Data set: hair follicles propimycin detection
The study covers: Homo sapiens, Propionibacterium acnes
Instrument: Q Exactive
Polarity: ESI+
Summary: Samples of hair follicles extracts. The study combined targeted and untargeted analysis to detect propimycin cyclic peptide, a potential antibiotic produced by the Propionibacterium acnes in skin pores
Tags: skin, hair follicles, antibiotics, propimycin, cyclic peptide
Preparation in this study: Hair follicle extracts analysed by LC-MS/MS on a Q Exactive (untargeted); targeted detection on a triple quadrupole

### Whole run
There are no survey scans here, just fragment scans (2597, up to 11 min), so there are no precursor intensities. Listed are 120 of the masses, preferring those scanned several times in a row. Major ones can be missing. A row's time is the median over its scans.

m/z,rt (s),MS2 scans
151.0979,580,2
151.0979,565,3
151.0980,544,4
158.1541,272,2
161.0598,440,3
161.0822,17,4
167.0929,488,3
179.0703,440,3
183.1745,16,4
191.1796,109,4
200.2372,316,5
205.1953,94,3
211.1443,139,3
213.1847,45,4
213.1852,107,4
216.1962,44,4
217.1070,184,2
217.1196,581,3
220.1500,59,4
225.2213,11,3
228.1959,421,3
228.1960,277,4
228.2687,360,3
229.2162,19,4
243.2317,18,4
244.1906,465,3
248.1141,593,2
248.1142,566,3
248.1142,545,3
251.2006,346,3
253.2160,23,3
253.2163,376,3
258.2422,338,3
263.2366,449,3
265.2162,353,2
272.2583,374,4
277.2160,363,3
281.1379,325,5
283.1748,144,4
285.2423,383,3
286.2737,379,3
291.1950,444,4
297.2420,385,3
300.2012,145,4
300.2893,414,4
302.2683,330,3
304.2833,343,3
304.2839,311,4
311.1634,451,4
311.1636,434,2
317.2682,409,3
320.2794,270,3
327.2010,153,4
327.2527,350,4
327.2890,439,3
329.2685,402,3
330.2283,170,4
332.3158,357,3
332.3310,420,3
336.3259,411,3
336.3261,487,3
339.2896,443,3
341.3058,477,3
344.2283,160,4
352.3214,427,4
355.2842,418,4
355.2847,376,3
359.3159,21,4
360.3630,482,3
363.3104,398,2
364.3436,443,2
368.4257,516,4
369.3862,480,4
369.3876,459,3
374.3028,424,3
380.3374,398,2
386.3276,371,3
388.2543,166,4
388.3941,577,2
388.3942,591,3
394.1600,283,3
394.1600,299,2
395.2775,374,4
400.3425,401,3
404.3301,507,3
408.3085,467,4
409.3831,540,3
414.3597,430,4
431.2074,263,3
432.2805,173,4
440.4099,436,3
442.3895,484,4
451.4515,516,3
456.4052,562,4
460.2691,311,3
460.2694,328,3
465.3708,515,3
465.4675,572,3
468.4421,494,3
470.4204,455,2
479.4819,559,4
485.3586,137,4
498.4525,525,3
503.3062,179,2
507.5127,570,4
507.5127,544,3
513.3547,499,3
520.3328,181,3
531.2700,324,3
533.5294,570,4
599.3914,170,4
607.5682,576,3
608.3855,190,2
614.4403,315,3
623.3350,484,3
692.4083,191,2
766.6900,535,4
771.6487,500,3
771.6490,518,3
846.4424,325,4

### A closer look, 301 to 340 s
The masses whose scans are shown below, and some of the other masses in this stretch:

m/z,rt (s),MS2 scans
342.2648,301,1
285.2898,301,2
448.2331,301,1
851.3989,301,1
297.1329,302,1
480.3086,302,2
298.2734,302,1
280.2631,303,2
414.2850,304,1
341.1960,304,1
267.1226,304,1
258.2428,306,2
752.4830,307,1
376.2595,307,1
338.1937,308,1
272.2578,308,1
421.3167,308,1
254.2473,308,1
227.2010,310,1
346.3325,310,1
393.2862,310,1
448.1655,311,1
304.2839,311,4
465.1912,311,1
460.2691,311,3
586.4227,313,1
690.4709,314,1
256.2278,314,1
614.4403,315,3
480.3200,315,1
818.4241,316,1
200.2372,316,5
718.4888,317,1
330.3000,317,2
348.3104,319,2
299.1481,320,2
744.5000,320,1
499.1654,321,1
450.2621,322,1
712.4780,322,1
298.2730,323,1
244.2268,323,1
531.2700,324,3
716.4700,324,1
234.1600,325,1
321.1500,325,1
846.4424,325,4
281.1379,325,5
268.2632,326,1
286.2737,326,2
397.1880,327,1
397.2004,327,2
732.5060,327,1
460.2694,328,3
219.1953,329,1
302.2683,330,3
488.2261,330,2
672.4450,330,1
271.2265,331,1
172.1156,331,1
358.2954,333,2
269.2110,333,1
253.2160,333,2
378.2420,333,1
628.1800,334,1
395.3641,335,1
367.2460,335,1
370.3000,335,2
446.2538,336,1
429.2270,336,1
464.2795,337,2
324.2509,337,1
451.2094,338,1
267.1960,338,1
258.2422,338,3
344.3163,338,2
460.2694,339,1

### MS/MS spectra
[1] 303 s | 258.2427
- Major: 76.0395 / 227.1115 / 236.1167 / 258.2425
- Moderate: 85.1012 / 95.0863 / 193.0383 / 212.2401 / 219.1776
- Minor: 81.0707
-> Ion C15H32NO2+, likely [M+H]+ of C15H31NO2; structure open.

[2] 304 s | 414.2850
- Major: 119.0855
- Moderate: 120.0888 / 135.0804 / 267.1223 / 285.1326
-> Peaks explained: 285.1326 C14H21O6+, 135.0804 C9H11O+, 119.0855 C9H11+. [M+NH4]+ of C22H36O6; best candidate, uncertain: CC(C)(C)c1cc(CCC(=O)OCC(CO)(CO)CO)cc(C(C)(C)C)c1O.
Structure candidates for C22H36O6 [M+NH4]+, most likely first: CC(C)(C)c1cc(CCC(=O)OCC(CO)(CO)CO)cc(C(C)(C)C)c1O 64%; none of these 36%

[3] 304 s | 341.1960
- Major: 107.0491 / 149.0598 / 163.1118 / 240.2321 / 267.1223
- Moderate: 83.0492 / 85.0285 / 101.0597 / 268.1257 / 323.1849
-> Ion C18H29O6+, likely [M+H]+ of C18H28O6; structure open.
Structure candidates for C18H28O6 [M+H]+, most likely first: CC(C)(C)c1cc(CCC(=O)OCC(CO)(CO)CO)ccc1O (in silico) 21%; none of these 79%

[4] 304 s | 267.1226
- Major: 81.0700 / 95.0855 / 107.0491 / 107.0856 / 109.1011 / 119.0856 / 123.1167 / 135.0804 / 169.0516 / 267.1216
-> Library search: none. Formula: undetermined. Losses from the precursor: C5H8O4 to 135.0804. Low-mass fragments fit 119.0856 C9H11+, 109.1011 C8H13+, 107.0856 C8H11+, 95.0855 C7H11+, 81.0700 C6H9+.

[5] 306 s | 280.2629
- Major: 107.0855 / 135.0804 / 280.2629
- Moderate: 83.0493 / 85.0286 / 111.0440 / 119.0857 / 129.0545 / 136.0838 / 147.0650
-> Composition C18H34NO+; not identified further. This scan alone may not settle the call.

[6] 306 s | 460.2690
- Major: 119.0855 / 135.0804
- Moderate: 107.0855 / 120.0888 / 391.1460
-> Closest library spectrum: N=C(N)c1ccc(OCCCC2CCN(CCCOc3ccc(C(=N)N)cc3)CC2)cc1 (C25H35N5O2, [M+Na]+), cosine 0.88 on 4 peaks; too weak to name it. Formula: undetermined. Low-mass fragments fit 119.0855 C9H11+, 107.0855 C8H11+.

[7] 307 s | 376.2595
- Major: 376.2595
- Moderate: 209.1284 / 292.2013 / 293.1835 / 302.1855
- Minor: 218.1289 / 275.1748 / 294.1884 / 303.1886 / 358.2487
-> Assigned product ions: 302.1855 C17H24N3O2+, 292.2013 C16H26N3O2+, 209.1284 C11H17N2O2+. [M+H]+ of C21H33N3O3; best candidate, uncertain: CC(C)(C)C(=O)Nc1cc(NC(=O)C(C)(C)C)cc(NC(=O)C(C)(C)C)c1. Likely class: Benzene and substituted derivatives.
Structure candidates for C21H33N3O3 [M+H]+, most likely first: CC(C)(C)C(=O)Nc1cc(NC(=O)C(C)(C)C)cc(NC(=O)C(C)(C)C)c1 70%; none of these 30%

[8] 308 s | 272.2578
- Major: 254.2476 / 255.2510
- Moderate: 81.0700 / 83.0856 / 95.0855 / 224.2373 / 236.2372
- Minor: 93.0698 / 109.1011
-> Assigned ions: 254.2476 C16H32NO+, 224.2373 C15H30N+. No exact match. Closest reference: SPB 18:1;O2 ([M+H]+ 300.2897), shifted by -28.0313 (-C2H4). Formula C16H33NO2, [M+H]+. The link is tentative.

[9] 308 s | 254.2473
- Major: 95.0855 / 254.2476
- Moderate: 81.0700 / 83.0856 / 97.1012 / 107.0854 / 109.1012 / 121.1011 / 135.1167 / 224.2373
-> Comes out with scan 8, and the two masses fit one molecule, C16H33NO2, as [M+H]+ there and [M+H-H2O]+ here. So this ion is probably C16H32NO+.

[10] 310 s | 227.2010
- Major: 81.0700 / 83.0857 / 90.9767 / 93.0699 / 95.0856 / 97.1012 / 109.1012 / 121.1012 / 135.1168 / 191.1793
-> Fragment formulas: 191.1793 C14H23+, 95.0856 C7H11+, 83.0857 C6H11+, 81.0700 C6H9+. Ion C14H27O2+, likely [M+H]+ of C14H26O2; structure open.
Structure candidates, most likely first: delta-Tetradecalactone, CCCCCCCCCC1CCCC(=O)O1 as [M+H]+ 13%; gamma-Tetradecalactone, CCCCCCCCCCC1CCC(=O)O1 as [M+H]+ 7%; hydroxytetradecanoate, CCCCCCCCCCCC(O)CC(=O)O as [M+H-H2O]+ 6%; none of these 74%

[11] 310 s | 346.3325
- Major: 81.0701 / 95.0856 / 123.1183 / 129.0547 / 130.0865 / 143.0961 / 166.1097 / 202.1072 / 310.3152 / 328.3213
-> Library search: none. Formula: undetermined. Losses from the precursor: H2O to 328.3213. Low-mass fragments fit 130.0865 C6H12NO2+, 95.0856 C7H11+, 81.0701 C6H9+.

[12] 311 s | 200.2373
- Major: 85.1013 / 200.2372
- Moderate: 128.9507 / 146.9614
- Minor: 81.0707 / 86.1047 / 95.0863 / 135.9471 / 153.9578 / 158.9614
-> Composition C13H30N+; not identified further.

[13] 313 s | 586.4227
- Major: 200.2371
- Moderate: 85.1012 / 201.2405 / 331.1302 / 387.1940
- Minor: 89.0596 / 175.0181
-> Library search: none. Candidate ion formulas, none certain: C32H61NO6P+, score 0.40. Low-mass fragments fit 85.1012 C6H13+.

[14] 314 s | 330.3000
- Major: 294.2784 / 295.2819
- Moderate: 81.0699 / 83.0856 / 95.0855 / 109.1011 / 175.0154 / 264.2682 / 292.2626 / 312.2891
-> Ion C19H40NO3+, likely [M+H]+ of C19H39NO3; structure open.
Structure candidates for C19H39NO3 [M+H]+, most likely first: Penaresidin A, CCC(C)C(O)CCCCCCCCCCC1NC(CO)C1O 5%; CCC(C)CC(O)CCCCCCCCCC1NC(CO)C1O 3%; none of these 92%

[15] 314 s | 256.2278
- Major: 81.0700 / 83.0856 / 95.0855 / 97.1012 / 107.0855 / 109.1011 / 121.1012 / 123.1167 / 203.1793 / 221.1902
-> Composition C15H30NO2+; not identified further.

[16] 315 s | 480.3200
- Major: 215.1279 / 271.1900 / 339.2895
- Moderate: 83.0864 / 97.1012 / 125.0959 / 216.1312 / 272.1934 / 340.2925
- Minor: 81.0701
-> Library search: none. Formula: undetermined. Low-mass fragments fit 97.1012 C7H13+, 83.0864 C6H11+.

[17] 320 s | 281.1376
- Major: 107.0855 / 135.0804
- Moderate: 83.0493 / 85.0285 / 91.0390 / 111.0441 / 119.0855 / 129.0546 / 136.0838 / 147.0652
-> Fragment formulas: 135.0804 C9H11O+, 107.0855 C8H11+, 85.0285 C4H5O2+, 83.0493 C5H7O+. Composition C15H21O5+; not identified further.
Structure candidates for C15H22O6 [M+H-H2O]+, most likely first: Cc1ccc(C2OC(CO)C(O)C(C(O)CO)O2)cc1C 9%; Cc1ccc(C2OCC(O)C(C(O)C(O)CO)O2)c(C)c1 5%; none of these 86%

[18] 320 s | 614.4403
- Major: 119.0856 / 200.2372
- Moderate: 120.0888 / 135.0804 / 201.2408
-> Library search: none. Candidate ion formulas, none certain: C37H60NO6+, score 0.40. Low-mass fragments fit 119.0856 C9H11+.

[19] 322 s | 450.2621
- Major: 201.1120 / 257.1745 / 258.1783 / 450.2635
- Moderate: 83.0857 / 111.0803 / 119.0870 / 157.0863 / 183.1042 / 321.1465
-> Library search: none. Formula: undetermined. Low-mass fragments fit 157.0863 C8H13O3+, 83.0857 C6H11+.

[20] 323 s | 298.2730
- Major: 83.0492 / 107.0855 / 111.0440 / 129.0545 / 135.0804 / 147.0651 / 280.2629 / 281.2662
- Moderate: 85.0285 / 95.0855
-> A weak lead: SPB 18:2;O2, C18H35NO2, [M+H]+.

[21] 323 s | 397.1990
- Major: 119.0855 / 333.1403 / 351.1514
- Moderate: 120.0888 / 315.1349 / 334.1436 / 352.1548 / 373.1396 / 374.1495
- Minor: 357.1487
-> Composition C24H29O5+; not identified further. This scan alone may not settle the call. Some main peaks are unassigned, so the spectrum may be mixed.

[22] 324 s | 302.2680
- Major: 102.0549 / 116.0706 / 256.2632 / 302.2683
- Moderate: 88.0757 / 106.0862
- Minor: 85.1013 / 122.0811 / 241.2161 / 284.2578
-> Composition C17H36NO3+; not identified further.

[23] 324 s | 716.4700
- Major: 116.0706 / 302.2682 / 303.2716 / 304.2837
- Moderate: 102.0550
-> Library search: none. Formula: undetermined. Low-mass fragments fit 116.0706 C5H10NO2+, 102.0550 C4H8NO2+.

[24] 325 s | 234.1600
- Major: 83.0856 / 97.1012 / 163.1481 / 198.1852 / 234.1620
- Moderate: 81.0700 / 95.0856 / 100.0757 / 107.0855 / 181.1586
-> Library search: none. Candidate ion formulas, none certain: C13H20N3O+, score 0.21. Low-mass fragments fit 163.1481 C12H19+, 97.1012 C7H13+, 95.0856 C7H11+, 83.0856 C6H11+, 81.0700 C6H9+.

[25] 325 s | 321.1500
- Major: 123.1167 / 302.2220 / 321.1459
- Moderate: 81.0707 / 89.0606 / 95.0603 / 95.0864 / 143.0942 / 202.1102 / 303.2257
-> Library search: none. Formula: undetermined. Low-mass fragments fit 95.0864 C7H11+, 95.0603 C5H7N2+, 89.0606 C4H9O2+, 81.0707 C6H9+. Often a marker: 89.0606 (polyethylene glycol unit); isomers are possible.

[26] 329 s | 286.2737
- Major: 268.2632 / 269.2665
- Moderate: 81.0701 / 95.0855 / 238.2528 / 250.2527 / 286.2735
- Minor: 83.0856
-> Composition C17H36NO2+; not identified further.

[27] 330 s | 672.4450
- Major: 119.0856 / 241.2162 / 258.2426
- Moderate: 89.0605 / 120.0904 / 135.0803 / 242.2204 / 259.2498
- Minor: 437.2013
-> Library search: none. Candidate ion formulas, none certain: C37H63NNaO8+, score 0.12. Low-mass fragments fit 119.0856 C9H11+, 89.0605 C4H9O2+.

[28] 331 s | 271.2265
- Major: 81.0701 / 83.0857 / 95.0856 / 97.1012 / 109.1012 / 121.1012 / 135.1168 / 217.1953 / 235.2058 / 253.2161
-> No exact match. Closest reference: 12-Hydroxy lauric acid, O=C(O)CCCCCCCCCCCO ([M+H]+ 217.1798), shifted by +54.0470 (+C4H6). So [M+H]+ of C16H30O3. The link is tentative.

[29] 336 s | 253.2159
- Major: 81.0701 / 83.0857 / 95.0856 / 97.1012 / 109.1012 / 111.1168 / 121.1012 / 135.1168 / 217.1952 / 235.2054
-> Fragment formulas: 217.1952 C16H25+, 97.1012 C7H13+, 95.0856 C7H11+, 81.0701 C6H9+. Composition C16H29O2+; not identified further.

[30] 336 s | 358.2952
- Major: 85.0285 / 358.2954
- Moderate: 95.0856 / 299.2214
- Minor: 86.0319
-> Level 3: CAR 13:0 | C20H39NO4 | [M+H]+.

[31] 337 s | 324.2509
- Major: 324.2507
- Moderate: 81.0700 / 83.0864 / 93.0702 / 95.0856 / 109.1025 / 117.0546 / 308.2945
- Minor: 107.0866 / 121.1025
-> Composition C17H35NNaO3+; not identified further. Another ion of the same compound would help confirm this.

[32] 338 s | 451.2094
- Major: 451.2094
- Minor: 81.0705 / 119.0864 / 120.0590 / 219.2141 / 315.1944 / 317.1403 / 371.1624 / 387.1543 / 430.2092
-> Tentative composition C25H32NaO6+.

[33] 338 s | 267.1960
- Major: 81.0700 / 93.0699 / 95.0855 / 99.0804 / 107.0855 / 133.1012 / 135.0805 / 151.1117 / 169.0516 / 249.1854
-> A weak lead: FA 16:3;O, C16H26O3, [M+H]+.

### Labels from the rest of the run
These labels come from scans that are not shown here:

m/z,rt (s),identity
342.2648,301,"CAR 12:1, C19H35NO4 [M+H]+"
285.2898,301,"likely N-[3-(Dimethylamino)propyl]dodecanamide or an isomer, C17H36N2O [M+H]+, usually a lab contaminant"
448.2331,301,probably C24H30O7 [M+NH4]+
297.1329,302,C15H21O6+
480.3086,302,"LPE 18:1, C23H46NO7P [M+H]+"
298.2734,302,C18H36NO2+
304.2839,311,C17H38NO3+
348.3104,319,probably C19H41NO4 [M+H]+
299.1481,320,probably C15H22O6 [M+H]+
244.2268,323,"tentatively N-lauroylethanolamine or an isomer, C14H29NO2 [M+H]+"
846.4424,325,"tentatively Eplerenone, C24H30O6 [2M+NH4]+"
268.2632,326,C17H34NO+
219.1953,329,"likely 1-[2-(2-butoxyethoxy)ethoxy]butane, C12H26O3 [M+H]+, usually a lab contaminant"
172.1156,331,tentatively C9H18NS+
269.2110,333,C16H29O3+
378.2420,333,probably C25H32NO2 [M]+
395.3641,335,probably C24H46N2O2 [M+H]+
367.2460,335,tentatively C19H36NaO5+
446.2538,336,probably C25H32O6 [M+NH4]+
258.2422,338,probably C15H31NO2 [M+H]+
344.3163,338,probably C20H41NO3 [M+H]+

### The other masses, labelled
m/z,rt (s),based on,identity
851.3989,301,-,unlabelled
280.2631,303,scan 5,probably C18H34NO+
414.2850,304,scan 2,"tentatively CC(C)(C)c1cc(CCC(=O)OCC(CO)(CO)CO)cc(C(C)(C)C)c1O, C22H36O6 [M+NH4]+, usually a lab contaminant"
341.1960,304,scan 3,probably C18H28O6 [M+H]+
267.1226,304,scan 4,unlabelled
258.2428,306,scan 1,probably C15H31NO2 [M+H]+
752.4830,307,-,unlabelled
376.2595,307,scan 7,"tentatively CC(C)(C)C(=O)Nc1cc(NC(=O)C(C)(C)C)cc(NC(=O)C(C)(C)C)c1, C21H33N3O3 [M+H]+, usually a lab contaminant"
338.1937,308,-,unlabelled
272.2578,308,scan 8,probably C16H33NO2 [M+H]+
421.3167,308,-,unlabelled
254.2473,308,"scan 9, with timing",probably [M+H-H2O]+ of the molecule that gives 272.2578 (C16H33NO2)
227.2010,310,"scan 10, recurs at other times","probably C14H26O2 [M+H]+ (perhaps background, or a peak's tail)"
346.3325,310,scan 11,unlabelled
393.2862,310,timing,"probably [M+NH4]+ of the molecule that gives 376.2595 (C21H33N3O3), usually a lab contaminant"
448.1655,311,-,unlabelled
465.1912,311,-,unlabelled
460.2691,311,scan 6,unlabelled
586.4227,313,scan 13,unlabelled
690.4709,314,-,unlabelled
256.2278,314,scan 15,C15H30NO2+
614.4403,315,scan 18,unlabelled
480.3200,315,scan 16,unlabelled
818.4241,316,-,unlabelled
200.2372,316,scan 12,C13H30N+
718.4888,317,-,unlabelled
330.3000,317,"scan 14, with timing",probably [M+H-H2O]+ of the molecule that gives 348.3104 (C19H41NO4)
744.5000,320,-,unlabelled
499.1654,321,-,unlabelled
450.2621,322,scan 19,unlabelled
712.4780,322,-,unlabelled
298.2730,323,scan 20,"tentatively SPB 18:2;O2, C18H35NO2 [M+H]+"
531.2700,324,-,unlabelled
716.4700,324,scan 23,unlabelled
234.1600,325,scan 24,unlabelled
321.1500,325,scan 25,unlabelled
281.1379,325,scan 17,C15H21O5+
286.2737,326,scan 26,C17H36NO2+
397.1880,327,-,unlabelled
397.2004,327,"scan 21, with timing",probably [M+H-H2O]+ of the molecule that gives 846.4424 (tentatively Eplerenone)
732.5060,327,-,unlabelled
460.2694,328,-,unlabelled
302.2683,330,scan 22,C17H36NO3+
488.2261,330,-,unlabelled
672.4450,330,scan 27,unlabelled
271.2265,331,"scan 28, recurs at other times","probably C16H30O3 [M+H]+ (perhaps background, or a peak's tail)"
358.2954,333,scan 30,"CAR 13:0, C20H39NO4 [M+H]+"
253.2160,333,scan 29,C16H29O2+
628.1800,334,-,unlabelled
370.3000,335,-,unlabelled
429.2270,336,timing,probably [M+H]+ of the molecule that gives 446.2538 (C25H32O6)
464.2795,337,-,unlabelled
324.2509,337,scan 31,probably C17H35NNaO3+
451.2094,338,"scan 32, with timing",probably [M+Na]+ of the molecule that gives 446.2538 (C25H32O6)
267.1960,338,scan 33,"tentatively FA 16:3;O, C16H26O3 [M+H]+"
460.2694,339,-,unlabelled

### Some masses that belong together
- At 307 s, 2 masses probably come from one molecule, tentatively CC(C)(C)C(=O)Nc1cc(NC(=O)C(C)(C)C)cc(NC(=O)C(C)(C)C)c1 (C21H33N3O3), usually a lab contaminant: 376.2595 [M+H]+ and 393.2862 [M+NH4]+.
- At 308 s, 2 masses probably come from one molecule, C16H33NO2: 272.2578 [M+H]+ and 254.2473 [M+H-H2O]+.
- At 319 s, 2 masses probably come from one molecule, C19H41NO4: 348.3104 [M+H]+ and 330.3000 [M+H-H2O]+.
- At 325 s, 2 masses probably come from one molecule, tentatively Eplerenone (C24H30O6): 846.4424 [2M+NH4]+ and 397.2004 [M+H-H2O]+.
- At 336 s, 3 masses probably come from one molecule, C25H32O6: 446.2538 [M+NH4]+, 429.2270 [M+H]+ and 451.2094 [M+Na]+.